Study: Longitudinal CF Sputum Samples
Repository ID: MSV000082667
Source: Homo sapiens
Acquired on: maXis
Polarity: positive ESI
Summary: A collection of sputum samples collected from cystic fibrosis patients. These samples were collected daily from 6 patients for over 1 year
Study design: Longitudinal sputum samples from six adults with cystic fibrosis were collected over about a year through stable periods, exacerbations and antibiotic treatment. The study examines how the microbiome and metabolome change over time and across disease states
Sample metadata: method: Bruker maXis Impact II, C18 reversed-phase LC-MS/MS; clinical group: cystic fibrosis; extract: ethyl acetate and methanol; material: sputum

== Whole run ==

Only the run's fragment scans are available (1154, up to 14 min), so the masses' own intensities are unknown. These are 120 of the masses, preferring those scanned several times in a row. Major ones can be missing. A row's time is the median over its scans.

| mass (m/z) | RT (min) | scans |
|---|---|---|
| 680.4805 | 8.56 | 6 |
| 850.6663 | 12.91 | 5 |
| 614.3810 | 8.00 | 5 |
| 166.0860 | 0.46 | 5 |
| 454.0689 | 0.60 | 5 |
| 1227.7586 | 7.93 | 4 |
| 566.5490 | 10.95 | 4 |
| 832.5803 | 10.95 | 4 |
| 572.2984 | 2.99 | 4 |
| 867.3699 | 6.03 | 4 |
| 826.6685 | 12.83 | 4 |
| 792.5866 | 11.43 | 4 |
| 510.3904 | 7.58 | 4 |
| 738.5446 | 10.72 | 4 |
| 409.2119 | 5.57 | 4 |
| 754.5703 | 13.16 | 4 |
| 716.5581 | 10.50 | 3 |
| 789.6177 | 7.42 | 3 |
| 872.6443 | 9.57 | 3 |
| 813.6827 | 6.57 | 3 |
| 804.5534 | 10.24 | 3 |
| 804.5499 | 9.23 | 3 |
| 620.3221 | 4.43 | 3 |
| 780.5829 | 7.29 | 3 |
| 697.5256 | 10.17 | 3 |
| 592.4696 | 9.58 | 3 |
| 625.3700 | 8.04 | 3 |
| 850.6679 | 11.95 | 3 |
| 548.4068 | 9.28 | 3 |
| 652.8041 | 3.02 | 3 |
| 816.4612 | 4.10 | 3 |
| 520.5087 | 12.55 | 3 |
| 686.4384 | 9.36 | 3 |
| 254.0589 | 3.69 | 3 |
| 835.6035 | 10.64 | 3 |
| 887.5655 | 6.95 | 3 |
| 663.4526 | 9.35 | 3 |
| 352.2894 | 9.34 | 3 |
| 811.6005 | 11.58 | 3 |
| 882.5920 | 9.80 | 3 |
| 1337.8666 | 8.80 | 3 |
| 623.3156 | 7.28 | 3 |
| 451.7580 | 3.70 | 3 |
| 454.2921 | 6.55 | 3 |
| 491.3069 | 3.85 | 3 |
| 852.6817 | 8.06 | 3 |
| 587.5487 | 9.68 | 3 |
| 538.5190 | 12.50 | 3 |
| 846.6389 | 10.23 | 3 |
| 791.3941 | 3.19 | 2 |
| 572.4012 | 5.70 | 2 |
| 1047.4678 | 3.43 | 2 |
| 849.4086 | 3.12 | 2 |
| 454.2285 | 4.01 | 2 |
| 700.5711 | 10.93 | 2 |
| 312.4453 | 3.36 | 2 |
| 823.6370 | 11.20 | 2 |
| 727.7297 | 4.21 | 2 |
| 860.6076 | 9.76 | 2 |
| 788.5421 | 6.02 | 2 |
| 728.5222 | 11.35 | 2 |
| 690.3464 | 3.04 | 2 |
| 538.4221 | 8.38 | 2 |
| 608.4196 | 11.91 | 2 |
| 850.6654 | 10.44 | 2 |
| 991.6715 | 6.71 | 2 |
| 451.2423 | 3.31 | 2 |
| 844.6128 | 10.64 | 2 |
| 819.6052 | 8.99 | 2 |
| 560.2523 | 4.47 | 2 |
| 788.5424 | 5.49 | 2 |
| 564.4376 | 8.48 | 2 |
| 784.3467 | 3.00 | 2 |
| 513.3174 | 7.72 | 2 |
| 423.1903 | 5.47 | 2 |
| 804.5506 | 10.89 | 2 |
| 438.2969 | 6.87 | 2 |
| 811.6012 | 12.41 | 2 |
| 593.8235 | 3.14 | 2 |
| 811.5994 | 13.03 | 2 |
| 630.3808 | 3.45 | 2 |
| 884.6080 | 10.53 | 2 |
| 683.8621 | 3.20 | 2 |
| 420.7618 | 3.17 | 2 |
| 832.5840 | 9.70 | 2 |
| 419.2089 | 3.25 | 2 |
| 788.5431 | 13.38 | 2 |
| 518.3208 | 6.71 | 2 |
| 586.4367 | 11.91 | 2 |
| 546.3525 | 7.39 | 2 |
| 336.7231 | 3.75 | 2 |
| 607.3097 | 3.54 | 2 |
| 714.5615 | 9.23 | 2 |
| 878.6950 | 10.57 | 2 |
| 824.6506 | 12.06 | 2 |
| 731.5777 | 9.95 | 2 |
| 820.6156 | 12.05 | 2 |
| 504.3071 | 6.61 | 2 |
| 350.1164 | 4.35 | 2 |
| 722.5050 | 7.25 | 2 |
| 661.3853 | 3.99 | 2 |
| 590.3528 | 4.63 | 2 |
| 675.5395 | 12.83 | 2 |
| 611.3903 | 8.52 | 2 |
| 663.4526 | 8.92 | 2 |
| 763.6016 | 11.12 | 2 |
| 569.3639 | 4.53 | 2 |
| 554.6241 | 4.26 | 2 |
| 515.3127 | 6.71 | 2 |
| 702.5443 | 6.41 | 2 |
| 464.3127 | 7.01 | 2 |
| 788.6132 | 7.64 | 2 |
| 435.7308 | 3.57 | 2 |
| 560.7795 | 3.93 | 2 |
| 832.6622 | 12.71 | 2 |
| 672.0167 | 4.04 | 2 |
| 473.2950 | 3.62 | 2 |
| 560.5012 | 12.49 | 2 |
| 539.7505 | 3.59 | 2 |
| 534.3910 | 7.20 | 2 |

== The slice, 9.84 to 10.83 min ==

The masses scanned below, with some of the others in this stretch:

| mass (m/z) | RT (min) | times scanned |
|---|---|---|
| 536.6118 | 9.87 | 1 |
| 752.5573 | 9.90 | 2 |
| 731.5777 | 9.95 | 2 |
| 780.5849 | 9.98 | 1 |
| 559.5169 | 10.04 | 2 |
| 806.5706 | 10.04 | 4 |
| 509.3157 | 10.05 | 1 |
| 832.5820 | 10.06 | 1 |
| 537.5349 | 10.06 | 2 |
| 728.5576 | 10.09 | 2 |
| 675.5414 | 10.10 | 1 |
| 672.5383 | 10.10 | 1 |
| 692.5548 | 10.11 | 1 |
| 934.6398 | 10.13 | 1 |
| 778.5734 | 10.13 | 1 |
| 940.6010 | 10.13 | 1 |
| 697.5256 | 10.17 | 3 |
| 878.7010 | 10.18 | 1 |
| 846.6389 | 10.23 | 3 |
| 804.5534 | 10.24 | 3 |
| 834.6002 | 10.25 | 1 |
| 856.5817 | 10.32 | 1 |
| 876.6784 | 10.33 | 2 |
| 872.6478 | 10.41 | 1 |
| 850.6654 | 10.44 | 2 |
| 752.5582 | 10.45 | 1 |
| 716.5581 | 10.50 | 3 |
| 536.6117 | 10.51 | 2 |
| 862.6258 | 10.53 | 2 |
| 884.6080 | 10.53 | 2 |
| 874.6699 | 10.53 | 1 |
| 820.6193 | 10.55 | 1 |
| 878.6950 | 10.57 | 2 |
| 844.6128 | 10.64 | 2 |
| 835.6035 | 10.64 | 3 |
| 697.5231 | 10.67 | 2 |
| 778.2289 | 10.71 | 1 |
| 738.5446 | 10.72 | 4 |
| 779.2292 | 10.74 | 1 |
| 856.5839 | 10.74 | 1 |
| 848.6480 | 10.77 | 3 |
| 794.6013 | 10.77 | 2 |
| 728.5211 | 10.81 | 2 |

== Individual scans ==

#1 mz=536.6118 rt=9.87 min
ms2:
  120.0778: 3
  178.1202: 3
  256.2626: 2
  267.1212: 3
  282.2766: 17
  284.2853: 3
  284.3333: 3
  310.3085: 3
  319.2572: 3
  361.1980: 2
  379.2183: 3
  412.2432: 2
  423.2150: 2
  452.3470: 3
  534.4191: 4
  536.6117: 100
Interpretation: Ion formula probably C37H78N+.

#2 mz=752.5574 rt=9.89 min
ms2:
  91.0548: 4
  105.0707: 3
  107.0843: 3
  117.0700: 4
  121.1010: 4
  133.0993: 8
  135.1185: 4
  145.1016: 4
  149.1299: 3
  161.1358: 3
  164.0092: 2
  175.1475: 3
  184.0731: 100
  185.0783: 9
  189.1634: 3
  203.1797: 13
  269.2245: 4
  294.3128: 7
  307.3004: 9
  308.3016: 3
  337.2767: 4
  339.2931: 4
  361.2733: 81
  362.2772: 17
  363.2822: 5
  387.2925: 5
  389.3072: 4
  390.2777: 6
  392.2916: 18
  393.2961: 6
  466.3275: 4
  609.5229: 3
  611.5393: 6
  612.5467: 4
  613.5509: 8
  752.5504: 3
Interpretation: Composition C41H80NNaO7P+; not identified further. Likely class: Glycerophospholipids. Another ion of the same compound would help confirm this.
Peaks:
m/z 752.5504 C41H80NNaO7P+ precursor
m/z 613.5509 C39H74NaO3+
m/z 361.2733 C23H37O3+
m/z 307.3004 C21H39O+
m/z 203.1797 C15H23+
m/z 91.0548 C7H7+

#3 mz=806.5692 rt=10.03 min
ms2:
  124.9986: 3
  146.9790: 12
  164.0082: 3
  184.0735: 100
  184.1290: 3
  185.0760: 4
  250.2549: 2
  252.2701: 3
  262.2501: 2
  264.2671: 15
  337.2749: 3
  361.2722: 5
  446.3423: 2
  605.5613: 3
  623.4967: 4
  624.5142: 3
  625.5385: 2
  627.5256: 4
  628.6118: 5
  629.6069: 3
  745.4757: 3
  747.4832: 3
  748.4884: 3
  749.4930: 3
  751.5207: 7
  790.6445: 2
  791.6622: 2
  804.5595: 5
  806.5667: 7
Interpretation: Likely formula C46H80NO8P ([M+H]+, ion C46H81NO8P+). Likely class: Glycerophospholipids.
Peaks:
m/z 751.5207 C43H76O8P+ (C3H5N lost)
m/z 361.2722 C23H37O3+
m/z 264.2671 C18H34N+

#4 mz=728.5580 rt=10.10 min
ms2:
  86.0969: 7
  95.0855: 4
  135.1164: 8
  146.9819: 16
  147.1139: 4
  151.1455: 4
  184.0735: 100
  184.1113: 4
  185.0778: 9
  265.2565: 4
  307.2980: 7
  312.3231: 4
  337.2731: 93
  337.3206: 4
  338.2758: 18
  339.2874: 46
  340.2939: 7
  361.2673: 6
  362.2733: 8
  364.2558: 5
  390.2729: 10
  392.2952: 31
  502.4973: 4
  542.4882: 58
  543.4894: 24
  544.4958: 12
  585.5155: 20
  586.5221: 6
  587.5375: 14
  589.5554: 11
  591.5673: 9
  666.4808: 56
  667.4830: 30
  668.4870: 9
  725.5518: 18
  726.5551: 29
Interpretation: Composition C41H79NO7P+; not identified further. Likely class: Glycerophospholipids.
Peaks:
m/z 666.4808 C38H69NO6P+
m/z 591.5673 C39H75O3+
m/z 589.5554 C39H73O3+
m/z 587.5375 C39H71O3+
m/z 392.2952 C27H38NO+
m/z 339.2874 C21H39O3+
m/z 337.2731 C21H37O3+
m/z 307.2980 C21H39O+
m/z 184.1113 C13H14N+
m/z 135.1164 C10H15+
m/z 86.0969 C5H12N+

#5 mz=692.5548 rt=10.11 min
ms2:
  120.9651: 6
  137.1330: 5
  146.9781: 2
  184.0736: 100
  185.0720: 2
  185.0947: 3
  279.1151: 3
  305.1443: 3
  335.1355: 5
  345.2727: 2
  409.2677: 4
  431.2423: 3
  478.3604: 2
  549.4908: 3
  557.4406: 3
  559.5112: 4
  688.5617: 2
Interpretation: Likely formula C38H78NO7P ([M+H]+, ion C38H79NO7P+). Likely class: Glycerophospholipids.
Peaks:
m/z 409.2677 C20H42O6P+
m/z 137.1330 C10H17+

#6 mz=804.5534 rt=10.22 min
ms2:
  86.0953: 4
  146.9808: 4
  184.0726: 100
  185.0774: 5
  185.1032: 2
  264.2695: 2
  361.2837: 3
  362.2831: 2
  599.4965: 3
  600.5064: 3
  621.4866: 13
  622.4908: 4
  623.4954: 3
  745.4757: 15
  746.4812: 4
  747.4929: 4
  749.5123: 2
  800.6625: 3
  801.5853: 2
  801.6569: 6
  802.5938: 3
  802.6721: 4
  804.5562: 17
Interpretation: Lipid PC 38:7 (C46H78NO8P, [M+H]+); chains and positions are not fixed.
Peaks:
m/z 804.5562 C46H79NO8P+ precursor
m/z 747.4929 C43H72O8P+ (C3H7N lost)
m/z 745.4757 C43H70O8P+ (C3H9N lost)

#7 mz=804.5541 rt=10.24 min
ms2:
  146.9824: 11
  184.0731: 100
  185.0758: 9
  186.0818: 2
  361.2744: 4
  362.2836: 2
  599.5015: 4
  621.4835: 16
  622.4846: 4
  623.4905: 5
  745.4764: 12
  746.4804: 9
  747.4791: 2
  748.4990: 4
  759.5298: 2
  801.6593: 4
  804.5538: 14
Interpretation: Lipid PC 38:7 (C46H78NO8P, [M+H]+); chains and positions are not fixed.
Peaks:
m/z 804.5538 C46H79NO8P+ precursor
m/z 745.4764 C43H70O8P+ (C3H9N lost)

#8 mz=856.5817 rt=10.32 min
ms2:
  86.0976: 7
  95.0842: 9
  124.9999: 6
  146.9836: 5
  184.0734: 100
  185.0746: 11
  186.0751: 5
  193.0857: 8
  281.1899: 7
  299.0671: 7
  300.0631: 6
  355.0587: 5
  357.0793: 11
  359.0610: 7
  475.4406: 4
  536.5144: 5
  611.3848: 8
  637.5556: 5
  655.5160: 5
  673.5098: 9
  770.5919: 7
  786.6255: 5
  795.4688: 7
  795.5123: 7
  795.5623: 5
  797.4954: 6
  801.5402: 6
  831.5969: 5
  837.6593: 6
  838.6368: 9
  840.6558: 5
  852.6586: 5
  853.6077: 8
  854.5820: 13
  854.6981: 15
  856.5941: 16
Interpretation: Composition C48H84NNaO8P+; not identified further. Likely class: Glycerophospholipids. Another ion of the same compound would help confirm this.
Peaks:
m/z 795.5623 C47H81NaO6P+ (CH3NO2 lost)
m/z 611.3848 C35H57NaO5P+
m/z 281.1899 C20H25O+
m/z 193.0857 C11H13O3+
m/z 146.9836 C4H4O4P+

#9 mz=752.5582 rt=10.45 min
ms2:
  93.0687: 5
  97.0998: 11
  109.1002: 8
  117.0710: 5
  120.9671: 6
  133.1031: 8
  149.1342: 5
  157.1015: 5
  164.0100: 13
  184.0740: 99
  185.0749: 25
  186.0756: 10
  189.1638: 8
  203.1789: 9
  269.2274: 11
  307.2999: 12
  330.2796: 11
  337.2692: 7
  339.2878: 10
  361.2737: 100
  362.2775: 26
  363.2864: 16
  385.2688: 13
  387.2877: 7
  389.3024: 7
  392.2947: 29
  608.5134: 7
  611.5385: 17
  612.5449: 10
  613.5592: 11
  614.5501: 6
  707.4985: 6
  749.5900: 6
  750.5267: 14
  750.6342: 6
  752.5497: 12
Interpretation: Composition C43H79NO7P+; not identified further. Likely class: Glycerophospholipids.
Peaks:
m/z 752.5497 C43H79NO7P+ precursor
m/z 707.4985 C41H72O7P+ (C2H7N lost)
m/z 614.5501 C40H72NO3+
m/z 612.5449 C37H75NO3P+
m/z 611.5385 C41H71O3+
m/z 608.5134 C37H71NO3P+
m/z 392.2947 C27H38NO+
m/z 389.3024 C25H41O3+
m/z 387.2877 C25H39O3+
m/z 385.2688 C18H42O6P+
m/z 363.2864 C23H39O3+
m/z 361.2737 C23H37O3+
m/z 339.2878 C21H39O3+
m/z 330.2796 C22H36NO+
m/z 307.2999 C21H39O+
m/z 269.2274 C20H29+
m/z 203.1789 C15H23+
m/z 189.1638 C14H21+
m/z 164.0100 C4H7NO4P+
m/z 157.1015 C12H13+
m/z 109.1002 C8H13+
m/z 93.0687 C7H9+

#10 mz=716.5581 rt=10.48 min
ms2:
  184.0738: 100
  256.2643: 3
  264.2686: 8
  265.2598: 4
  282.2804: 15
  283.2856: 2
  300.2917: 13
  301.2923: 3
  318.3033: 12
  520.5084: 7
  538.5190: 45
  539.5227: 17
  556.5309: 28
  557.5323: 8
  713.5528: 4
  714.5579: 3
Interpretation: Lipid: PC O-32:2 (C40H78NO7P, [M+H]+).
Peaks:
m/z 556.5309 C34H70NO4+
m/z 538.5190 C34H68NO3+
m/z 520.5084 C34H66NO2+
m/z 282.2804 C18H36NO+
m/z 264.2686 C18H34N+

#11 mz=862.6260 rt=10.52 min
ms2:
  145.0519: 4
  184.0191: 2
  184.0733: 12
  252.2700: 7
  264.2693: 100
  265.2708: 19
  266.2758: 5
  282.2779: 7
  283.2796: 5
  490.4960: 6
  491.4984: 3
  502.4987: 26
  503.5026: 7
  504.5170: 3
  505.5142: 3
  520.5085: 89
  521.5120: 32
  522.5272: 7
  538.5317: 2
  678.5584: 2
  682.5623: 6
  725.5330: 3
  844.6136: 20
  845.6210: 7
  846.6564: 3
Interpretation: C46H87NO13, seen as [M+H]+: Hex2Cer 18:1;O2/16:0. Belongs to dihexosylceramide.
Peaks:
m/z 844.6136 C46H86NO12+ (H2O lost)
m/z 682.5623 C40H76NO7+
m/z 520.5085 C34H66NO2+
m/z 502.4987 C34H64NO+
m/z 490.4960 C33H64NO+
m/z 282.2779 C18H36NO+
m/z 264.2693 C18H34N+

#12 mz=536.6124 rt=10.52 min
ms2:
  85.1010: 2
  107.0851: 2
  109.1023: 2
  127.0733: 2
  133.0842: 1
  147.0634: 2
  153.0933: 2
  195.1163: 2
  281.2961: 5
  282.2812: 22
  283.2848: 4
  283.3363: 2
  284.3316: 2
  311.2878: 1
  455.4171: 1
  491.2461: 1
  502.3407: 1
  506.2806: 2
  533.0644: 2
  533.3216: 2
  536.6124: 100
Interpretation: Low-mass fragments fit 107.0851 C8H11+, 85.1010 C6H13+. No formula scored well. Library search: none.

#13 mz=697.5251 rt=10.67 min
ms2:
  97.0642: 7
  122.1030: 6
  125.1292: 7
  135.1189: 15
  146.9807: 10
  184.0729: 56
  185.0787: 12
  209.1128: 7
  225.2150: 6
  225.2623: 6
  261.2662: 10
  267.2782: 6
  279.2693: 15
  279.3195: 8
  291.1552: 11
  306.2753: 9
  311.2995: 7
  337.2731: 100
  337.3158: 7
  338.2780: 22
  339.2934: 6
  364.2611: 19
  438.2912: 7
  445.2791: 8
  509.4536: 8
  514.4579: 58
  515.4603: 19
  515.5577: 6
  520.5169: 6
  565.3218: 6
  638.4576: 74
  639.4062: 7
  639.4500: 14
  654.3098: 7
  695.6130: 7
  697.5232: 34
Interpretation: Composition C37H75N2NaO6P+; not identified further.
Peaks:
m/z 697.5232 C37H75N2NaO6P+ precursor
m/z 639.4500 C33H65N2NaO6P+ (C4H10 lost)
m/z 306.2753 C18H37NNaO+
m/z 279.2693 C19H35O+
m/z 267.2782 C17H35N2+
m/z 97.0642 C6H9O+

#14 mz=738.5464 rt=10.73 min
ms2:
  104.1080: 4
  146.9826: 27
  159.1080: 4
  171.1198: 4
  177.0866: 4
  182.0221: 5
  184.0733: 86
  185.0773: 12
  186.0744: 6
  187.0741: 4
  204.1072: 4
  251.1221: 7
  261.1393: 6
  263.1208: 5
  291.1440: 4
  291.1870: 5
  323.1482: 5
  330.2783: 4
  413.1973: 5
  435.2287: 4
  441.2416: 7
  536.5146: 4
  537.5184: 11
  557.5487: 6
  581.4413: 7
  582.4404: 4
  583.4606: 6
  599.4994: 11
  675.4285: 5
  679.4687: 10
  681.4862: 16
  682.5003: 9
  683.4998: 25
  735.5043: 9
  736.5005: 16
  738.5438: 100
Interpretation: Tentatively the lipid PC O-34:5 (C42H76NO7P, [M+H]+). A better scan would help confirm this.
Peaks:
m/z 738.5438 C42H77NO7P+ precursor
m/z 683.4998 C39H72O7P+ (C3H5N lost)
m/z 681.4862 C39H70O7P+ (C3H7N lost)
m/z 679.4687 C39H68O7P+ (C3H9N lost)
m/z 599.4994 C39H67O4+
m/z 557.5487 C35H73O4+
m/z 441.2416 C23H38O6P+
m/z 330.2783 C22H36NO+
m/z 187.0741 C12H11O2+
m/z 186.0744 C8H12NO4+

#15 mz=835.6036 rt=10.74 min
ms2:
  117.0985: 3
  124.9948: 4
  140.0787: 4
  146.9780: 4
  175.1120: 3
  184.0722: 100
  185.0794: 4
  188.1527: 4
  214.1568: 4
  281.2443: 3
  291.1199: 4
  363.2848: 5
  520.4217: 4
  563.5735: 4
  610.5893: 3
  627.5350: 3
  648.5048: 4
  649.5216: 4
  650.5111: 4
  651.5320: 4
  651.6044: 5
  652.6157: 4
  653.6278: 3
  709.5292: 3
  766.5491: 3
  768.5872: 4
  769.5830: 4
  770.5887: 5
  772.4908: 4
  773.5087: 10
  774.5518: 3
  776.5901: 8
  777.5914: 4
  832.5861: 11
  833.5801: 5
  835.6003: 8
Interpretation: Likely the lipid PC 40:6 (C48H84NO8P, [M+H]+). The selected precursor is its M+1 isotope peak.

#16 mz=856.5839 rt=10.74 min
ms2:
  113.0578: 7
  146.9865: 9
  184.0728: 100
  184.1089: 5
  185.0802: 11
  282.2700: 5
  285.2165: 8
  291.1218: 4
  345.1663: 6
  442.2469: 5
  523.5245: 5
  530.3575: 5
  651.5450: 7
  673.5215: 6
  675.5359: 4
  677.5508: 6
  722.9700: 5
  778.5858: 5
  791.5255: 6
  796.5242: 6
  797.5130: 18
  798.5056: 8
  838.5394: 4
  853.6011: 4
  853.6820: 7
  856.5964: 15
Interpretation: Likely formula C50H82NO8P ([M+H]+, ion C50H83NO8P+). Likely class: Glycerophospholipids.
Peaks:
m/z 798.5056 C46H73NO8P+ (C4H10 lost)
m/z 797.5130 C47H74O8P+ (C3H9N lost)
m/z 796.5242 C47H75NO7P+ (C3H8O lost)
m/z 778.5858 C49H81NO4P+ (CH2O4 lost)
m/z 530.3575 C28H53NO6P+
m/z 523.5245 C38H67+
m/z 345.1663 C13H30O8P+
m/z 291.1218 C16H19O5+
m/z 185.0802 C9H13O4+
m/z 184.1089 C6H19NO3P+

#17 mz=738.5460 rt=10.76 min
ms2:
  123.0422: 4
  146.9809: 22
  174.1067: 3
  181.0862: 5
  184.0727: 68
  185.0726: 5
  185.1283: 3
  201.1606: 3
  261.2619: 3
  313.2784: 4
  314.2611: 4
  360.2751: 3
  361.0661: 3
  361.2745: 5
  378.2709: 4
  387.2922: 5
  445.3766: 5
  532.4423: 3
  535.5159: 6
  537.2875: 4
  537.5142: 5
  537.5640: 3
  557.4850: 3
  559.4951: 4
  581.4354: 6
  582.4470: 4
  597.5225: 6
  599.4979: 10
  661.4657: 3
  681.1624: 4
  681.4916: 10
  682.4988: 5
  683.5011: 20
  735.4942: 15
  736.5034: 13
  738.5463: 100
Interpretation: Ion formula probably C42H77NO7P+. A better scan would help confirm this.
Peaks:
m/z 738.5463 C42H77NO7P+ precursor
m/z 683.5011 C39H72O7P+ (C3H5N lost)
m/z 597.5225 C40H69O3+
m/z 582.4470 C30H65NO7P+
m/z 581.4354 C34H62O5P+
m/z 361.2745 C23H37O3+
m/z 181.0862 C10H13O3+

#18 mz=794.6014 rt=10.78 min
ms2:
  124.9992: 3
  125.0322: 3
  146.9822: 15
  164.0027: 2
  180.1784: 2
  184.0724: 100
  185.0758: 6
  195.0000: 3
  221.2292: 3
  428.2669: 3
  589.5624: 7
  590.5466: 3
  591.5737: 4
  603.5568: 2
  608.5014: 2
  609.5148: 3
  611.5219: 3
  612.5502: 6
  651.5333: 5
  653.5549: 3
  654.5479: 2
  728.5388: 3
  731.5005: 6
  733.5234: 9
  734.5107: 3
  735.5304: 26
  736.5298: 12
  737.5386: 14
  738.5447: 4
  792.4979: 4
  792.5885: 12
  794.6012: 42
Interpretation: Likely the lipid PC O-38:5 (C46H84NO7P, [M+H]+). A better scan would help confirm this.
Peaks:
m/z 794.6012 C46H85NO7P+ precursor
m/z 737.5386 C42H76NO7P+•
m/z 736.5298 C42H75NO7P+ (C4H10 lost)
m/z 735.5304 C43H76O7P+ (C3H9N lost)

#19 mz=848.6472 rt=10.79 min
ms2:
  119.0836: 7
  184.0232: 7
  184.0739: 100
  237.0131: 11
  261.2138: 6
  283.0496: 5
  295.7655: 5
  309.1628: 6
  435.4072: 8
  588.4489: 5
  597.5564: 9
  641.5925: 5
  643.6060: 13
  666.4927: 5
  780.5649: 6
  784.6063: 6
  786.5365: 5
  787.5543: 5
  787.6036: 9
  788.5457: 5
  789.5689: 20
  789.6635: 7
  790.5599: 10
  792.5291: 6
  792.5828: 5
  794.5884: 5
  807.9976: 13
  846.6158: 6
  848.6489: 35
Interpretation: Level 3: PC O-42:6 | C50H90NO7P | [M+H]+.
Peaks:
m/z 848.6489 C50H91NO7P+ precursor
m/z 787.6036 C48H84O6P+ (C2H7NO lost)
m/z 597.5564 C41H73O2+
m/z 283.0496 C16H12O3P+

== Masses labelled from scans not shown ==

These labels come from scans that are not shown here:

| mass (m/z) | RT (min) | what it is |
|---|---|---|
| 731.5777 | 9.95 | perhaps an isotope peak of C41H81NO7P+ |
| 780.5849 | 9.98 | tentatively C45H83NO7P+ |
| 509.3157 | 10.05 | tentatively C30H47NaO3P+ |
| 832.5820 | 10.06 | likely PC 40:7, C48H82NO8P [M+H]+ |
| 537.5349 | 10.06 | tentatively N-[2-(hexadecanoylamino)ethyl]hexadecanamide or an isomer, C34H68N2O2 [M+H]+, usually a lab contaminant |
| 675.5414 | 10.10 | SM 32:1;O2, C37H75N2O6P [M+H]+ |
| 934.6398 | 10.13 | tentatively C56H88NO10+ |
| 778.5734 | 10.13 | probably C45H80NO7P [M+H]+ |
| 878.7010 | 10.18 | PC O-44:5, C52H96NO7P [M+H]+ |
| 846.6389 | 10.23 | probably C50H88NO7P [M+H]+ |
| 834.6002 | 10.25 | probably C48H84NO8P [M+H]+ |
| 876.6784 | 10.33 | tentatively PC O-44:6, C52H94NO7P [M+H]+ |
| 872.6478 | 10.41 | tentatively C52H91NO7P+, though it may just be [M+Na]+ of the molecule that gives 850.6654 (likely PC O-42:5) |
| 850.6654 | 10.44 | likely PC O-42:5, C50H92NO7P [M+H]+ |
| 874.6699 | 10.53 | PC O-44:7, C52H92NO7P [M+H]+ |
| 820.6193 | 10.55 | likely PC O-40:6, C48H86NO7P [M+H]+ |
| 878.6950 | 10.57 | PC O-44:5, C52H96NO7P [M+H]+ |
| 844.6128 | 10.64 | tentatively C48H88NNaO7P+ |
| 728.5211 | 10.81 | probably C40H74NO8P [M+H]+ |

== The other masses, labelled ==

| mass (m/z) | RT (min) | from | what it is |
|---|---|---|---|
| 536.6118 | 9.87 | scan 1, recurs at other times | tentatively C37H78N+ (perhaps background, or a peak's tail) |
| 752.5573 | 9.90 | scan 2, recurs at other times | probably C41H80NNaO7P+ (perhaps background, or a peak's tail) |
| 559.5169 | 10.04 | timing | probably [M+Na]+ of the molecule that gives 537.5349 (tentatively N-[2-(hexadecanoylamino)ethyl]hexadecanamide or an isomer), usually a lab contaminant |
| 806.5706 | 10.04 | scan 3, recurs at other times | probably C46H80NO8P [M+H]+ (perhaps background, or a peak's tail) |
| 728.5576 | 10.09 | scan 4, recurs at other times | C41H79NO7P+ (perhaps background, or a peak's tail) |
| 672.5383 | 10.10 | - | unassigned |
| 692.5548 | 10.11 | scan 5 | probably C38H78NO7P [M+H]+ |
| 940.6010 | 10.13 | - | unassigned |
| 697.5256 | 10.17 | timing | probably [M+Na]+ of the molecule that gives 675.5414 (SM 32:1;O2) |
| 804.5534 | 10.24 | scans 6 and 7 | PC 38:7, C46H78NO8P [M+H]+ |
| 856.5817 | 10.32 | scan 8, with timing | probably [M+Na]+ of the molecule that gives 834.6002 (C48H84NO8P) |
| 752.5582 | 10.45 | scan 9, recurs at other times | C43H79NO7P+ (perhaps background, or a peak's tail) |
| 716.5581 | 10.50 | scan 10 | PC O-32:2, C40H78NO7P [M+H]+ |
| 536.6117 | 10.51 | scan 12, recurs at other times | unassigned (perhaps background, or a peak's tail) |
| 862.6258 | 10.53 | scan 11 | putatively Hex2Cer 18:1;O2/16:0, C46H87NO13 [M+H]+ |
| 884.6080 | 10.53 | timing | probably [M+Na]+ of the molecule that gives 862.6258 (putatively Hex2Cer 18:1;O2/16:0) |
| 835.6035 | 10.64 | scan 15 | perhaps an isotope peak of C48H85NO8P+ |
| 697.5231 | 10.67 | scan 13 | C37H75N2NaO6P+ |
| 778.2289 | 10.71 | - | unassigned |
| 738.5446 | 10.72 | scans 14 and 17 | tentatively PC O-34:5, C42H76NO7P [M+H]+ |
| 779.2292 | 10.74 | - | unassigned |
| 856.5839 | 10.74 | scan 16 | probably C50H82NO8P [M+H]+ |
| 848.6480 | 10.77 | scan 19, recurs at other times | PC O-42:6, C50H90NO7P [M+H]+ (perhaps background, or a peak's tail) |
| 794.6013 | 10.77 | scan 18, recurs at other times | likely PC O-38:5, C46H84NO7P [M+H]+ (perhaps background, or a peak's tail) |

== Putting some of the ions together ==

- At 10.06 min, 2 masses probably come from one molecule, tentatively N-[2-(hexadecanoylamino)ethyl]hexadecanamide or an isomer (C34H68N2O2), usually a lab contaminant: 537.5349 [M+H]+ and 559.5169 [M+Na]+.
- At 10.10 min, 2 masses probably come from one molecule, SM 32:1;O2 (C37H75N2O6P): 675.5414 [M+H]+ and 697.5256 [M+Na]+.
- At 10.25 min, 2 masses probably come from one molecule, C48H84NO8P: 834.6002 [M+H]+ and 856.5817 [M+Na]+.
- At 10.53 min, 2 masses probably come from one molecule, putatively Hex2Cer 18:1;O2/16:0 (C46H87NO13): 862.6258 [M+H]+ and 884.6080 [M+Na]+.